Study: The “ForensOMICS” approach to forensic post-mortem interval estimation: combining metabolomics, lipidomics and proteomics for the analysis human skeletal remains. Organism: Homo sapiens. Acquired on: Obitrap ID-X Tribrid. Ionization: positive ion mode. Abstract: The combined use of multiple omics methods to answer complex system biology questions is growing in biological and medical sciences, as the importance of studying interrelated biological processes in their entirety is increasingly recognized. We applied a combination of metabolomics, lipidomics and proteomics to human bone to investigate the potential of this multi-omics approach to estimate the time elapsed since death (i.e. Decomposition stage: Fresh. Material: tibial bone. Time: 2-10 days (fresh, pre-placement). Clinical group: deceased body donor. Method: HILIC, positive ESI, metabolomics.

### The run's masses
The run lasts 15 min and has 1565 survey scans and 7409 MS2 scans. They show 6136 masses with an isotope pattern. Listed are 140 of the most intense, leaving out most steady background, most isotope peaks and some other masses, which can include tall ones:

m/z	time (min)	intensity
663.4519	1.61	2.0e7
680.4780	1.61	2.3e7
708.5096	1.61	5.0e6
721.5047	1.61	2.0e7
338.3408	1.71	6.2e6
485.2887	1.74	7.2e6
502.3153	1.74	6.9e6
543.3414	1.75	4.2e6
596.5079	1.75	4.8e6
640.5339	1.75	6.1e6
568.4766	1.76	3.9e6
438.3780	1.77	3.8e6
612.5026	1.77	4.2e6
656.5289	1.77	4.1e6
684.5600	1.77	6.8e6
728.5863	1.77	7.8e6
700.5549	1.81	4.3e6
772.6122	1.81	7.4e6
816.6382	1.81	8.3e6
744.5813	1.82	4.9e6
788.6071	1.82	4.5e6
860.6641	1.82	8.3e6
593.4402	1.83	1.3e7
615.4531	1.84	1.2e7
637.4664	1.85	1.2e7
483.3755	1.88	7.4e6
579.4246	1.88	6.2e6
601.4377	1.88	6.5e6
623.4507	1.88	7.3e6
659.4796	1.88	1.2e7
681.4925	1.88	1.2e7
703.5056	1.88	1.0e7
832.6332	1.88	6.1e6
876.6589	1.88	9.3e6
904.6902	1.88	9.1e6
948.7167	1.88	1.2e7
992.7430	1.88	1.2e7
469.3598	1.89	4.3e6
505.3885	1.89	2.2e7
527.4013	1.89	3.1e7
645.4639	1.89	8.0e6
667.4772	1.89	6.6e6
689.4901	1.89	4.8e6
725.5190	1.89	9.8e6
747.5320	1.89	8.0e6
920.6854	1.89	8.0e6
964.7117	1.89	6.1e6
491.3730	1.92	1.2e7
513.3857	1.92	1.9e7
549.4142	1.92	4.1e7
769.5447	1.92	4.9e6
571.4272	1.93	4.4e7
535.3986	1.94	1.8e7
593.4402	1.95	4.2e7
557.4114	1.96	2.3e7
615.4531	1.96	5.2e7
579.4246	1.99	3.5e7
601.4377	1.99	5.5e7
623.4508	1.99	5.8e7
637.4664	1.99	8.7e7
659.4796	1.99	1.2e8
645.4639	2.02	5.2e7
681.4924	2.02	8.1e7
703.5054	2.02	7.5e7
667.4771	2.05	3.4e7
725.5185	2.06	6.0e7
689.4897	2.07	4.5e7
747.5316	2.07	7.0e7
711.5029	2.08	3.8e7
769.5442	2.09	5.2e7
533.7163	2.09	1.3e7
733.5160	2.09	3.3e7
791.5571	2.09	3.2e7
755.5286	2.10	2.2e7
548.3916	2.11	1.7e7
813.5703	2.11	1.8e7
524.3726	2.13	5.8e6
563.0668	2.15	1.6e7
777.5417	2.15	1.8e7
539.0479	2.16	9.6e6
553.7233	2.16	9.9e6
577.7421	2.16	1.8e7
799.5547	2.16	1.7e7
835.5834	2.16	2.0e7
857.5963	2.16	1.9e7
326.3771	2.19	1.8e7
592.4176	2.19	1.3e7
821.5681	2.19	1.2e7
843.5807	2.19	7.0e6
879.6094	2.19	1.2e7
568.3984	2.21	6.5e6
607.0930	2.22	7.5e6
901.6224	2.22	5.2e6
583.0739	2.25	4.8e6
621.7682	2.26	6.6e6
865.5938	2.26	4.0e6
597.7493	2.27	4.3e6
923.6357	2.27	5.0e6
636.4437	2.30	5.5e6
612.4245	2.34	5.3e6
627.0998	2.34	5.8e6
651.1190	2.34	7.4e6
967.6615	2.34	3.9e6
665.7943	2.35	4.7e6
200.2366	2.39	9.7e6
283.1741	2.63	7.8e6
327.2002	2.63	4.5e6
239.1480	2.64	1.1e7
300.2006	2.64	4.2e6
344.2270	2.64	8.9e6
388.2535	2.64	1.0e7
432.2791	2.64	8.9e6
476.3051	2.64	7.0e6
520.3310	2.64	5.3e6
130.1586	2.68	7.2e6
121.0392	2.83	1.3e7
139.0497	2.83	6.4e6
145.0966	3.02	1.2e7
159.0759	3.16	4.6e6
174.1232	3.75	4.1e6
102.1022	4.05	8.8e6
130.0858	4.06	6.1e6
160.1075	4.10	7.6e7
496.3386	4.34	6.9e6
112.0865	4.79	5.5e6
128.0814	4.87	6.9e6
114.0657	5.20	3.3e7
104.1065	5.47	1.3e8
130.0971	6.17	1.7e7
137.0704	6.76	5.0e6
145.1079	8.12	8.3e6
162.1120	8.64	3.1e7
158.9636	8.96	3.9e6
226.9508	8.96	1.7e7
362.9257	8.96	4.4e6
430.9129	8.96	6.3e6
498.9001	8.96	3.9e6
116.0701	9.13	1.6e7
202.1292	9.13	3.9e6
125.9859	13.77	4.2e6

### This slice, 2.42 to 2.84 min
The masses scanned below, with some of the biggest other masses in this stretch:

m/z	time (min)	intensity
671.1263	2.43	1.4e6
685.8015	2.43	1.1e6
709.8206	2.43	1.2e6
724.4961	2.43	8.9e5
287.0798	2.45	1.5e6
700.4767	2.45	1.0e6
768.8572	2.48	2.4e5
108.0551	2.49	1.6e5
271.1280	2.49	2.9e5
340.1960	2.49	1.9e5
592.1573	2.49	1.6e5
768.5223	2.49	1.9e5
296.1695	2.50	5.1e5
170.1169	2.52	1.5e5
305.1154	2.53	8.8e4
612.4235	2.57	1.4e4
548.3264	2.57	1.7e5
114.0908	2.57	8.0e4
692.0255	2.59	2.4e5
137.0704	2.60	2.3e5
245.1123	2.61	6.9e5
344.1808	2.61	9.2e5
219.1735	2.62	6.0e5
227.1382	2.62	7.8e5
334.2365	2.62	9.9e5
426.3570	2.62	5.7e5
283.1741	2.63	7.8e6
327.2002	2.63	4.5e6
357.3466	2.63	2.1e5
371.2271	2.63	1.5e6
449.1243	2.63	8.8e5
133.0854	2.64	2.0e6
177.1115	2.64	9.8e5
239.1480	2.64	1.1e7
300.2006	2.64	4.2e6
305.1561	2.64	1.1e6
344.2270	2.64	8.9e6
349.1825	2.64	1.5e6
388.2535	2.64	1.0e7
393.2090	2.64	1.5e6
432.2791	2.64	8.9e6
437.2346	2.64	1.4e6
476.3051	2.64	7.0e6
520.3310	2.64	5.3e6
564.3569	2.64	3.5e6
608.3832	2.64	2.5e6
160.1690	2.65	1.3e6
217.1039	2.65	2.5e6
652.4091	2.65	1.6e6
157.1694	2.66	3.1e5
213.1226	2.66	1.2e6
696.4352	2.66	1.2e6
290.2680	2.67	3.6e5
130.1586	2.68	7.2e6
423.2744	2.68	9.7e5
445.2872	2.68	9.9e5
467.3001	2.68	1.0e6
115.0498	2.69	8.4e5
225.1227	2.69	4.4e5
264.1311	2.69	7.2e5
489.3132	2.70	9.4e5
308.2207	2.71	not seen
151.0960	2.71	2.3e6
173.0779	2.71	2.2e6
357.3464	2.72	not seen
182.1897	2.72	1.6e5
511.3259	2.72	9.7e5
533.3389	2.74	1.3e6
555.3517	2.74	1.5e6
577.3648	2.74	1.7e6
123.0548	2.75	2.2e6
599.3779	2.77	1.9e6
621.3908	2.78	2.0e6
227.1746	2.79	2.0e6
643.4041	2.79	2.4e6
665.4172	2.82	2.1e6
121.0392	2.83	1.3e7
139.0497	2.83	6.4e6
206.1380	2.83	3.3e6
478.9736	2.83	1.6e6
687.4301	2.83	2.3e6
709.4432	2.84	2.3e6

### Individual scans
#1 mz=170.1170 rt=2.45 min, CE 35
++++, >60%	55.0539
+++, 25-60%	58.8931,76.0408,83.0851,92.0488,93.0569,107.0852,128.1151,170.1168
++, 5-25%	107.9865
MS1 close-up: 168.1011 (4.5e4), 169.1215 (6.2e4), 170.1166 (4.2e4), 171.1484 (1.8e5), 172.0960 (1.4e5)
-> Ion formula C9H16NO2+; adduct and structure open.

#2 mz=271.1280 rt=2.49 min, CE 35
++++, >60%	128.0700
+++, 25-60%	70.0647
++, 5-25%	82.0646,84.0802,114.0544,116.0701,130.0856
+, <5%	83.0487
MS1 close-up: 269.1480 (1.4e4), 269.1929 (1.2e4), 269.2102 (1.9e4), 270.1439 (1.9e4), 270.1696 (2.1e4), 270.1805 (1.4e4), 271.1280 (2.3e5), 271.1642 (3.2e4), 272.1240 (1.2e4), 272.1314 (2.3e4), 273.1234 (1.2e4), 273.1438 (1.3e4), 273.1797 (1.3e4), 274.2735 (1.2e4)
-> C12H19N2O5+; most likely C12H18N2O5 as [M+H]+. No structure assigned.
Possible structures for C12H18N2O5 [M+H]+ (probability): COC(=O)C1CCCN1C(=O)N1CCCC1C(=O)O (0.13); not listed (0.87)

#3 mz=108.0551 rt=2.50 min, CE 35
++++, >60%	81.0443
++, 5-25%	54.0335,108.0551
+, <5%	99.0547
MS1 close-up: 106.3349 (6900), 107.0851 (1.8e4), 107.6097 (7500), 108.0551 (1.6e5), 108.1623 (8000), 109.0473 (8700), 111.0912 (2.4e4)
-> Ion formula C5H6N3+; adduct and structure open.

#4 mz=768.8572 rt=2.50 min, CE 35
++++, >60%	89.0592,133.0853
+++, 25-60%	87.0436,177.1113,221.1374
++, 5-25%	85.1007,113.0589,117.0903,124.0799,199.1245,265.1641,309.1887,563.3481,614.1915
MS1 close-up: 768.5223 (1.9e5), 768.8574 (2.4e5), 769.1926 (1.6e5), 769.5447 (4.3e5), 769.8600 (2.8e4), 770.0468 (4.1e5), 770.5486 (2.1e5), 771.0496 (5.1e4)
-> No confident formula. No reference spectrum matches. The spectrum may be mixed.

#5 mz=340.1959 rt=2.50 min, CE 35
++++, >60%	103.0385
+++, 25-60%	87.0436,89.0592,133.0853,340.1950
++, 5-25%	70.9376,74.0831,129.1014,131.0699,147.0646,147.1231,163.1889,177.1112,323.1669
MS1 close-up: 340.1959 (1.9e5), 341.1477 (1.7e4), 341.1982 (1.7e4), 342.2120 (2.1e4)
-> Tentatively 1,4,7,10,13,16,19-heptaoxacyclohenicosan-2-one, O=C1COCCOCCOCCOCCOCCOCCO1 (C14H26O8, [M+NH4]+).
Possible structures for C14H26O8 [M+NH4]+ (probability): 1,4,7,10,13,16,19-heptaoxacyclohenicosan-2-one, O=C1COCCOCCOCCOCCOCCOCCO1 (0.59); not listed (0.41)

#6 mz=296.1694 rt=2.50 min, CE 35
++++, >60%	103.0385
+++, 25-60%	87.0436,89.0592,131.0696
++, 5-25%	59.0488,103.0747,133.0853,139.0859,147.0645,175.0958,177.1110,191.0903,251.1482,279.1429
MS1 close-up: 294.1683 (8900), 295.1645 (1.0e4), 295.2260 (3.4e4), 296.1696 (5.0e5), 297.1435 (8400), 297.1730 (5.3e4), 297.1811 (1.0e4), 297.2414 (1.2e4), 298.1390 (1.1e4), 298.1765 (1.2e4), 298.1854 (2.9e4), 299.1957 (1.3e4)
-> Precursor loses NH3 to 279.1429, CH3NO to 251.1482. Tentatively 1,4,7,10,13,16-hexaoxacyclooctadecan-2-one, O=C1COCCOCCOCCOCCOCCO1 (C12H22O7, [M+NH4]+).
Possible structures for C12H22O7 [M+NH4]+ (probability): 1,4,7,10,13,16-hexaoxacyclooctadecan-2-one, O=C1COCCOCCOCCOCCOCCO1 (0.64); not listed (0.36)

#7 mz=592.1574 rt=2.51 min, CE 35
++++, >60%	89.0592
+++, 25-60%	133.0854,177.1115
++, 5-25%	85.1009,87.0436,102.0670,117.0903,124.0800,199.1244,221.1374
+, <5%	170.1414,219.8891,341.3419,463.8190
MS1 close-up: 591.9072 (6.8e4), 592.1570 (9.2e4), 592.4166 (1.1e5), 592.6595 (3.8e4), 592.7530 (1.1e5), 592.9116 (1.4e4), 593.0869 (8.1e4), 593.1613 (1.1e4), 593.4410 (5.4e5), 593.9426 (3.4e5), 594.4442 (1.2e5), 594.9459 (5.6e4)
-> No confident formula. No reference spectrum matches. The spectrum may be mixed.

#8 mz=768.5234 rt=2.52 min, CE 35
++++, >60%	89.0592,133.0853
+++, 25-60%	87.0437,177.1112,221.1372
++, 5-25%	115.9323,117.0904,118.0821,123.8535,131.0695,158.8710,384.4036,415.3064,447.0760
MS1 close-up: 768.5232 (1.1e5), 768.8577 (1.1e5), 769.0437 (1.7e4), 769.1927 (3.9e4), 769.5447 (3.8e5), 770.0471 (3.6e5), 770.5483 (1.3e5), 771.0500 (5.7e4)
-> No confident formula. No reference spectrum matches. The spectrum may be mixed.

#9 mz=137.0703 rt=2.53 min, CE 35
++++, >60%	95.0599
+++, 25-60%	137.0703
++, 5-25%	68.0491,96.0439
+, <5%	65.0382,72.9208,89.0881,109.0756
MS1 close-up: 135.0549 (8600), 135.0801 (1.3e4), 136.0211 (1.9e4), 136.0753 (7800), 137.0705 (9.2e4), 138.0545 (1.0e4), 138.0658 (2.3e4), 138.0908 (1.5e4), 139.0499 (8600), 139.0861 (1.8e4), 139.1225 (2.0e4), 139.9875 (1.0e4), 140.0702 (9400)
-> Ion formula C7H9N2O+; adduct and structure open.

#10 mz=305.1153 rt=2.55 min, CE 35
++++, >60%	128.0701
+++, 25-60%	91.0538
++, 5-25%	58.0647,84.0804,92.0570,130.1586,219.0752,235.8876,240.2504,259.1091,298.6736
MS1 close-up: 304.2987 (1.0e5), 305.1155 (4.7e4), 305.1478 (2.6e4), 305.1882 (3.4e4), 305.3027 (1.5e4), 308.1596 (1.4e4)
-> Best ion formula, uncertain: C12H21N2O5S+. The spectrum may be mixed.

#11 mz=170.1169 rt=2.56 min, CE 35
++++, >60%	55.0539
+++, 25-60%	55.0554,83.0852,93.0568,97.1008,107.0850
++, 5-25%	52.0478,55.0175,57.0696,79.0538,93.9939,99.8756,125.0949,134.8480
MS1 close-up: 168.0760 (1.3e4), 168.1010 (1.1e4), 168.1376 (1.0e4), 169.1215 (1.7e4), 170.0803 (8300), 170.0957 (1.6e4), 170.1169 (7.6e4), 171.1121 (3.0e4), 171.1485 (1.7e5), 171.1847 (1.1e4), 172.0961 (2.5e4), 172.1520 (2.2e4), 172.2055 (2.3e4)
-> Ion formula C9H16NO2+; adduct and structure open.

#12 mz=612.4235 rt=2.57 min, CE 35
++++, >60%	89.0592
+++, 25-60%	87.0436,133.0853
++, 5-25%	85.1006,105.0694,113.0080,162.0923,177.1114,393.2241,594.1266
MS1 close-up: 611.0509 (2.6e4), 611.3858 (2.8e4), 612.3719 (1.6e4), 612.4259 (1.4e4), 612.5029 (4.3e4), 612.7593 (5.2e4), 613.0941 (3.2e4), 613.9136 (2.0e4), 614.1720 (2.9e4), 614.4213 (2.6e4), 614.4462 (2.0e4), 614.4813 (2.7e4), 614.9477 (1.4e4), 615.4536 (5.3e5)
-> No confident formula. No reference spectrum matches. The spectrum may be mixed.

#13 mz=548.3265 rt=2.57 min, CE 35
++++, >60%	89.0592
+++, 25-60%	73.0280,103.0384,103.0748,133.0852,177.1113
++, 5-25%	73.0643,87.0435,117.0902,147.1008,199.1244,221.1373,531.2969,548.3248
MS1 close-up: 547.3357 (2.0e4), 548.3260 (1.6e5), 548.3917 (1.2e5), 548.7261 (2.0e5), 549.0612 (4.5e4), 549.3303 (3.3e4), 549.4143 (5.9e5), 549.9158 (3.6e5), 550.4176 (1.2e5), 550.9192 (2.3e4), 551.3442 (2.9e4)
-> C23H50NO13+; most likely C23H46O13 as [M+NH4]+. No structure assigned. The spectrum may be mixed.
Possible structures for C23H46O13 [M+NH4]+ (probability): O=C(O)CCOCCOCCOCCOCCOCCOCCOCCOCCOCCOCCO (0.24); COC(=O)COCCOCCOCCOCCOCCOCCOCCOCCOCCOCCO (0.19); not listed (0.57)

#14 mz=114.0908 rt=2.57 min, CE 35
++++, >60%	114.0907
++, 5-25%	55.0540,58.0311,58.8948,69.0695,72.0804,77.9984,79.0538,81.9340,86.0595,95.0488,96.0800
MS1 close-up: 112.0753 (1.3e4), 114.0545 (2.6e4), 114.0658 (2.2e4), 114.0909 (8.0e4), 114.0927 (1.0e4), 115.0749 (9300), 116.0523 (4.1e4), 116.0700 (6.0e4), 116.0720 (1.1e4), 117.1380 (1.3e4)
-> Ion formula C6H12NO+; adduct and structure open.

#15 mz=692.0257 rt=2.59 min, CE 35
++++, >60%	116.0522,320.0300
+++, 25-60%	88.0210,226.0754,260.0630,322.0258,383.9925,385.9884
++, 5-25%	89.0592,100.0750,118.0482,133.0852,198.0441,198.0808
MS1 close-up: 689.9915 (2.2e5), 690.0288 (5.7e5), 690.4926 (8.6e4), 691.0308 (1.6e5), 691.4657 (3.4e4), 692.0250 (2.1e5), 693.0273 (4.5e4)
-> No confident formula. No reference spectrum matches.

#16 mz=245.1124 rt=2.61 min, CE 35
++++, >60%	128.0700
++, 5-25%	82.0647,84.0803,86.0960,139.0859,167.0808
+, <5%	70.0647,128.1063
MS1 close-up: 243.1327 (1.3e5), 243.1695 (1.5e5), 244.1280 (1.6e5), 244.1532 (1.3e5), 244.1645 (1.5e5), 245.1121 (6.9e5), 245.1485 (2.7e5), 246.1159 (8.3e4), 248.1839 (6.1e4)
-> C10H17N2O5+; most likely C10H16N2O5 as [M+H]+. No structure assigned. Likely class: Carboxylic acids and derivatives.

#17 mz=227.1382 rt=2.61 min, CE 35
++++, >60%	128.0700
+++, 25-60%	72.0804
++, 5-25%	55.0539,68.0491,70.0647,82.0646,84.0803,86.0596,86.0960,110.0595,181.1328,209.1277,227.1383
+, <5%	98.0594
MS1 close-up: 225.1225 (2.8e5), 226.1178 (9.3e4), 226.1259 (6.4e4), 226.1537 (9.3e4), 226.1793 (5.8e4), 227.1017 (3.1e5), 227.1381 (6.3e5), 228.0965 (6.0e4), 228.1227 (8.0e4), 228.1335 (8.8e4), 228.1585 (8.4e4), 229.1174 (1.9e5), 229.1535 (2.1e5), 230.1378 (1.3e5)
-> C11H19N2O3+; most likely C11H18N2O3 as [M+H]+. No structure assigned.

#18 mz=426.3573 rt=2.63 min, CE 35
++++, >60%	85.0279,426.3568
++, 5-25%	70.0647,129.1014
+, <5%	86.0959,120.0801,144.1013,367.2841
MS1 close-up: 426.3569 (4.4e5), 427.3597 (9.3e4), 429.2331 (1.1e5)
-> Lipid: CAR 18:1 (C25H47NO4, [M+H]+). The chain is known only by its carbons and double bonds.

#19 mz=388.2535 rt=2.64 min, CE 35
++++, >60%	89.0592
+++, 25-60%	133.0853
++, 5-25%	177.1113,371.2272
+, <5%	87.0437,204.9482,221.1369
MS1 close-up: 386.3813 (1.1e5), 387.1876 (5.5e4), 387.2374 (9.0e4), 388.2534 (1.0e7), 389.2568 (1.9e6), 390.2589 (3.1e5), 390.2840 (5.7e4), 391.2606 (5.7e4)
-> Octaethylene glycol, OCCOCCOCCOCCOCCOCCOCCOCCO or a close isomer (C16H34O9, [M+NH4]+).
Possible structures for C16H34O9 [M+NH4]+ (probability): Octaethylene glycol, OCCOCCOCCOCCOCCOCCOCCOCCO (0.45); not listed (0.55)

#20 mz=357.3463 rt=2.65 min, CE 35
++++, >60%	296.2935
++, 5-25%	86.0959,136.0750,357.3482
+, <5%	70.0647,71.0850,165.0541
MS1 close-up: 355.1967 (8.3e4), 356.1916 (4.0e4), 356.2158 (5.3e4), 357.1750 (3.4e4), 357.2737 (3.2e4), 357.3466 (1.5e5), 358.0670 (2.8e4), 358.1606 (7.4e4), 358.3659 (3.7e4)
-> C21H45N2O2+; most likely C21H44N2O2 as [M+H]+. No structure assigned.
Possible structures for C21H44N2O2 [M+H]+ (probability): 3-(hexadecanoylamino)-N,N-dimethylpropan-1-amine oxide, CCCCCCCCCCCCCCCC(=O)NCCC[N+](C)(C)[O-] (0.25); N-[3-(2-hydroxyethylamino)propyl]hexadecanamide, CCCCCCCCCCCCCCCC(=O)NCCCNCCO (0.06); not listed (0.69)

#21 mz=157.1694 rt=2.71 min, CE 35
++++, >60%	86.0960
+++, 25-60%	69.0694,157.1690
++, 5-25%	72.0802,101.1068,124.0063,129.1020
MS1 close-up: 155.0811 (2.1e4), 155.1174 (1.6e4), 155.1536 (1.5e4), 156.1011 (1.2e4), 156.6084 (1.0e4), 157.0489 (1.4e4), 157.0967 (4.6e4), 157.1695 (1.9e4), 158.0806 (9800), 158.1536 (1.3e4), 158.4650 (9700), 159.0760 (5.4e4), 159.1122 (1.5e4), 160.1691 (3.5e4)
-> C9H21N2+; most likely C9H20N2 as [M+H]+. No structure assigned. The spectrum may be mixed.

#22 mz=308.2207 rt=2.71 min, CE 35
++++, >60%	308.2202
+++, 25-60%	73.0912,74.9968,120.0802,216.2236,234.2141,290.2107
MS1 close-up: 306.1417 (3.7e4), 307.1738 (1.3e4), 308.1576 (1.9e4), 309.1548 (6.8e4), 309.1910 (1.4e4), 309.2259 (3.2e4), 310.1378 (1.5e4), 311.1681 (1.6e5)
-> Precursor loses H2O to 290.2107. Best ion formula, uncertain: C18H30NO3+.

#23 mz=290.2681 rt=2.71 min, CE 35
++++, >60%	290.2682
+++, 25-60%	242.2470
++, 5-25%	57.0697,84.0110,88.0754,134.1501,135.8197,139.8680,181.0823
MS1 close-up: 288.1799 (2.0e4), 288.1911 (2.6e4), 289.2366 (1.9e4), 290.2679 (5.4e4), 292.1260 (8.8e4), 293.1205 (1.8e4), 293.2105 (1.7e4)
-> Ion formula C16H36NO3+; adduct and structure open. This scan alone may not settle the call.
Possible structures for C16H32O3 [M+NH4]+ (probability): 16-hydroxypalmitic acid, O=C(O)CCCCCCCCCCCCCCCO (0.25); not listed (0.75)

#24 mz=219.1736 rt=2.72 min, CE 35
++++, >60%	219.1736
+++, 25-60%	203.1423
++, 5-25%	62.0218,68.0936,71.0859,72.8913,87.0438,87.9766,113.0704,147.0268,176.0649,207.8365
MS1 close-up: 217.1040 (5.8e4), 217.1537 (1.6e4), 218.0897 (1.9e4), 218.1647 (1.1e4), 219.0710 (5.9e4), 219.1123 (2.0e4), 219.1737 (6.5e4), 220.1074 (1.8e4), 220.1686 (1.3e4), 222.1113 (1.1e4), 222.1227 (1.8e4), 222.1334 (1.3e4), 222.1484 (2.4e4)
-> Best ion formula, uncertain: C15H23O+. The spectrum may be mixed.

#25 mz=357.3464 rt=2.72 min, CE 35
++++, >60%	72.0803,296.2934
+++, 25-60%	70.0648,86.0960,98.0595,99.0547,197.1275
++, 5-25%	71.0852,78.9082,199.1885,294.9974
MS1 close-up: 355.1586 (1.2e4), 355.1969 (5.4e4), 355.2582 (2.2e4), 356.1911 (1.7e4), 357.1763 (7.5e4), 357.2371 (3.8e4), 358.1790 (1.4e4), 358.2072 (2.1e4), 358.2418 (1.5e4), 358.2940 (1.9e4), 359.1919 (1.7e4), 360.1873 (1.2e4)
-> Best ion formula, uncertain: C21H45N2O2+.
Possible structures for C21H44N2O2 [M+H]+ (probability): 3-(hexadecanoylamino)-N,N-dimethylpropan-1-amine oxide, CCCCCCCCCCCCCCCC(=O)NCCC[N+](C)(C)[O-] (0.20); N,N-dibutyl-5-(dibutylamino)-4-hydroxypentanamide, CCCCN(CCCC)CC(O)CCC(=O)N(CCCC)CCCC (0.03); not listed (0.77)

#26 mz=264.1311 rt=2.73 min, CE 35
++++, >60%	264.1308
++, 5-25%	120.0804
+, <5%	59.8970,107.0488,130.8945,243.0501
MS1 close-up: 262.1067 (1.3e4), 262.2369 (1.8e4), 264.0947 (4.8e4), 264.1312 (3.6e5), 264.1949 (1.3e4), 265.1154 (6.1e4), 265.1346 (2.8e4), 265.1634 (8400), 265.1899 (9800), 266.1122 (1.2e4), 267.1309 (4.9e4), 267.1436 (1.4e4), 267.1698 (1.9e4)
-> Ion formula C11H19N3NaO3+; adduct and structure open. Likely class: Carboxylic acids and derivatives. This ion alone may not settle the call.

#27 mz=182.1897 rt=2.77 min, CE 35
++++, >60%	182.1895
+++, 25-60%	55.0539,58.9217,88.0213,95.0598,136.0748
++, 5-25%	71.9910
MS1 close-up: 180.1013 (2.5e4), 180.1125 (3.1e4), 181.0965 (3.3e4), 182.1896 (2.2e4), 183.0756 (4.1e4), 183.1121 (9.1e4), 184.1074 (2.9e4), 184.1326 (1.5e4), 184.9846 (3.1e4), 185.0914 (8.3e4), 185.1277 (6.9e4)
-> Best ion formula, uncertain: C12H24N+.

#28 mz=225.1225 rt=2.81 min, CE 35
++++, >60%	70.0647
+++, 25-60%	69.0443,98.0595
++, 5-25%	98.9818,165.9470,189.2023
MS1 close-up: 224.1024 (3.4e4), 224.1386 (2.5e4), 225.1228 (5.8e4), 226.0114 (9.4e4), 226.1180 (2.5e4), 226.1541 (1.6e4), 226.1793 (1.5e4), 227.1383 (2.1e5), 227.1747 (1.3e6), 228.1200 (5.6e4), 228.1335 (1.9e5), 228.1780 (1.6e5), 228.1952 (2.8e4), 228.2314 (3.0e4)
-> Best ion formula, uncertain: C11H17N2O3+.

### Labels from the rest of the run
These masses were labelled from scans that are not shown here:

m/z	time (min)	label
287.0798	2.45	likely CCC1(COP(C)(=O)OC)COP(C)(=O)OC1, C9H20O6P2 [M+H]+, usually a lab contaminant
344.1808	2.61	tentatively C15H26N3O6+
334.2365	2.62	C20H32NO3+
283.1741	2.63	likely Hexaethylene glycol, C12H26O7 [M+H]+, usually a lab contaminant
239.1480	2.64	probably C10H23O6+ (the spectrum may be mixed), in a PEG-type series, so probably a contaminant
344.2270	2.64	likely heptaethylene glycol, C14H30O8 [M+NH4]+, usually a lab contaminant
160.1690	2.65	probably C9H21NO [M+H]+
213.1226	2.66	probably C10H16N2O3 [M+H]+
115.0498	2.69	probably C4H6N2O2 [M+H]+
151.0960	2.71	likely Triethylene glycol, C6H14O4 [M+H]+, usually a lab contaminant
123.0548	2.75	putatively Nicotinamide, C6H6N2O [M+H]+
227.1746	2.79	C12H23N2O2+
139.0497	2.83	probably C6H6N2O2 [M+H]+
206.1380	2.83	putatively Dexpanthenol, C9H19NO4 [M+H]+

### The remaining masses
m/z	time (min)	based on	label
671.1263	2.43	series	likely an ethoxylated polymer, one of a series 44.026 Da apart in neutral mass
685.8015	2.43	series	likely an ethoxylated polymer, one of a series 44.026 Da apart in neutral mass
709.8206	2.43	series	likely an ethoxylated polymer, one of a series 44.026 Da apart in neutral mass
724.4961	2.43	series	likely an ethoxylated polymer, one of a series 44.026 Da apart in neutral mass
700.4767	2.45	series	likely an ethoxylated polymer, one of a series 44.026 Da apart in neutral mass
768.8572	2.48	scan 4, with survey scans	probably an isotope peak of 768.5223
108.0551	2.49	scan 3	C5H6N3+
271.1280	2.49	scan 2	probably C12H18N2O5 [M+H]+
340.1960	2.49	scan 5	tentatively 1,4,7,10,13,16,19-heptaoxacyclohenicosan-2-one, C14H26O8 [M+NH4]+, usually a lab contaminant
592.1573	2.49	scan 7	unlabelled
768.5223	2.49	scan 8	unlabelled
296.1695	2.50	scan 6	tentatively 1,4,7,10,13,16-hexaoxacyclooctadecan-2-one, C12H22O7 [M+NH4]+, usually a lab contaminant
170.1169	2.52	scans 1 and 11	C9H16NO2+
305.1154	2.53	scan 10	tentatively C12H21N2O5S+ (the spectrum may be mixed)
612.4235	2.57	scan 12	unlabelled
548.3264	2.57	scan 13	probably C23H46O13 [M+NH4]+ (the spectrum may be mixed)
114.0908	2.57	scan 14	C6H12NO+
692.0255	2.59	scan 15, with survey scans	probably an isotope peak of 690.0287
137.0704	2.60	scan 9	C7H9N2O+
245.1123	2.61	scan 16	probably C10H16N2O5 [M+H]+
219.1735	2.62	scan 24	tentatively C15H23O+ (the spectrum may be mixed)
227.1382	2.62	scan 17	probably C11H18N2O3 [M+H]+
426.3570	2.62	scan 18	CAR 18:1, C25H47NO4 [M+H]+
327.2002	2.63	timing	probably [M+H]+ of the molecule that gives 344.2270 (likely heptaethylene glycol), usually a lab contaminant
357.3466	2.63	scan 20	probably C21H44N2O2 [M+H]+
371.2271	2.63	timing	probably [M+H]+ of the molecule that gives 388.2535 (Octaethylene glycol or an isomer), usually a lab contaminant
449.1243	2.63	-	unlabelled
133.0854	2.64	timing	probably an in-source fragment of the molecule that gives 388.2535 (Octaethylene glycol or an isomer), usually a lab contaminant
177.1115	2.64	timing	probably an in-source fragment of the molecule that gives 388.2535 (Octaethylene glycol or an isomer), usually a lab contaminant
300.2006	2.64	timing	probably [M+NH4]+ of the molecule that gives 283.1741 (likely Hexaethylene glycol), usually a lab contaminant
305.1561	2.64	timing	probably [M+Na]+ of the molecule that gives 283.1741 (likely Hexaethylene glycol), usually a lab contaminant
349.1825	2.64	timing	probably [M+Na]+ of the molecule that gives 344.2270 (likely heptaethylene glycol), usually a lab contaminant
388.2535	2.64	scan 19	Octaethylene glycol or an isomer, C16H34O9 [M+NH4]+, usually a lab contaminant
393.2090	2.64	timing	probably [M+Na]+ of the molecule that gives 388.2535 (Octaethylene glycol or an isomer), usually a lab contaminant
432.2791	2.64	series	likely an ethoxylated polymer, one of a series 44.026 Da apart in neutral mass
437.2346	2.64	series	likely an ethoxylated polymer, one of a series 44.026 Da apart in neutral mass
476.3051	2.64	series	likely an ethoxylated polymer, one of a series 44.026 Da apart in neutral mass
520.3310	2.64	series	likely an ethoxylated polymer, one of a series 44.026 Da apart in neutral mass
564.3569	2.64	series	likely an ethoxylated polymer, one of a series 44.026 Da apart in neutral mass
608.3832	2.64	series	likely an ethoxylated polymer, one of a series 44.026 Da apart in neutral mass
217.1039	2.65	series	likely an ethoxylated polymer, one of a series 44.026 Da apart in neutral mass
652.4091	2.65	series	likely an ethoxylated polymer, one of a series 44.026 Da apart in neutral mass
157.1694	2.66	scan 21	probably C9H20N2 [M+H]+ (the spectrum may be mixed)
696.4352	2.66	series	likely an ethoxylated polymer, one of a series 44.026 Da apart in neutral mass
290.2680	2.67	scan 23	probably C16H36NO3+
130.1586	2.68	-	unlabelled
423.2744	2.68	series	likely an ethoxylated polymer, one of a series 44.026 Da apart in neutral mass
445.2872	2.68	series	likely an ethoxylated polymer, one of a series 44.026 Da apart in neutral mass
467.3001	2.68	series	likely an ethoxylated polymer, one of a series 44.026 Da apart in neutral mass
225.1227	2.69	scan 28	tentatively C11H17N2O3+
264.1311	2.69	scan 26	probably C11H19N3NaO3+
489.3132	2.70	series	likely an ethoxylated polymer, one of a series 44.026 Da apart in neutral mass
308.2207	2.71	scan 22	tentatively C18H30NO3+ (not in the survey scan, so doubtful)
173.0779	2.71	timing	probably [M+Na]+ of the molecule that gives 151.0960 (likely Triethylene glycol), usually a lab contaminant
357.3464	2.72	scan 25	tentatively C21H45N2O2+ (not in the survey scan, so doubtful)
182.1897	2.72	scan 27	tentatively C12H24N+
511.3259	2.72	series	likely an ethoxylated polymer, one of a series 44.026 Da apart in neutral mass
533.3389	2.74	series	likely an ethoxylated polymer, one of a series 44.026 Da apart in neutral mass
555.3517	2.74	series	likely an ethoxylated polymer, one of a series 44.026 Da apart in neutral mass
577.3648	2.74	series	likely an ethoxylated polymer, one of a series 44.026 Da apart in neutral mass
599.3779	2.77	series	likely an ethoxylated polymer, one of a series 44.026 Da apart in neutral mass
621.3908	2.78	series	likely an ethoxylated polymer, one of a series 44.026 Da apart in neutral mass
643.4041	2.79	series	likely an ethoxylated polymer, one of a series 44.026 Da apart in neutral mass
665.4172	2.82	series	likely an ethoxylated polymer, one of a series 44.026 Da apart in neutral mass
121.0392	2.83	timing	probably [M+H-H2O]+ of the molecule that gives 139.0497 (C6H6N2O2)
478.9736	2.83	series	likely an ethoxylated polymer, one of a series 44.026 Da apart in neutral mass
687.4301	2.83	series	likely an ethoxylated polymer, one of a series 44.026 Da apart in neutral mass
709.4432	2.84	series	likely an ethoxylated polymer, one of a series 44.026 Da apart in neutral mass

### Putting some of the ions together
- At 2.63 min, 3 masses probably come from one molecule, likely Hexaethylene glycol (C12H26O7), usually a lab contaminant: 283.1741 [M+H]+, 305.1561 [M+Na]+ and 300.2006 [M+NH4]+.
- At 2.64 min, 5 masses probably come from one molecule, Octaethylene glycol or an isomer (C16H34O9), usually a lab contaminant: 388.2535 [M+NH4]+, 371.2271 [M+H]+, 393.2090 [M+Na]+, 133.0854 fragment and 177.1115 fragment.
- At 2.64 min, 3 masses probably come from one molecule, likely heptaethylene glycol (C14H30O8), usually a lab contaminant: 344.2270 [M+NH4]+, 327.2002 [M+H]+ and 349.1825 [M+Na]+.
- At 2.71 min, 2 masses probably come from one molecule, likely Triethylene glycol (C6H14O4), usually a lab contaminant: 151.0960 [M+H]+ and 173.0779 [M+Na]+.
- At 2.83 min, 2 masses probably come from one molecule, C6H6N2O2: 139.0497 [M+H]+ and 121.0392 [M+H-H2O]+.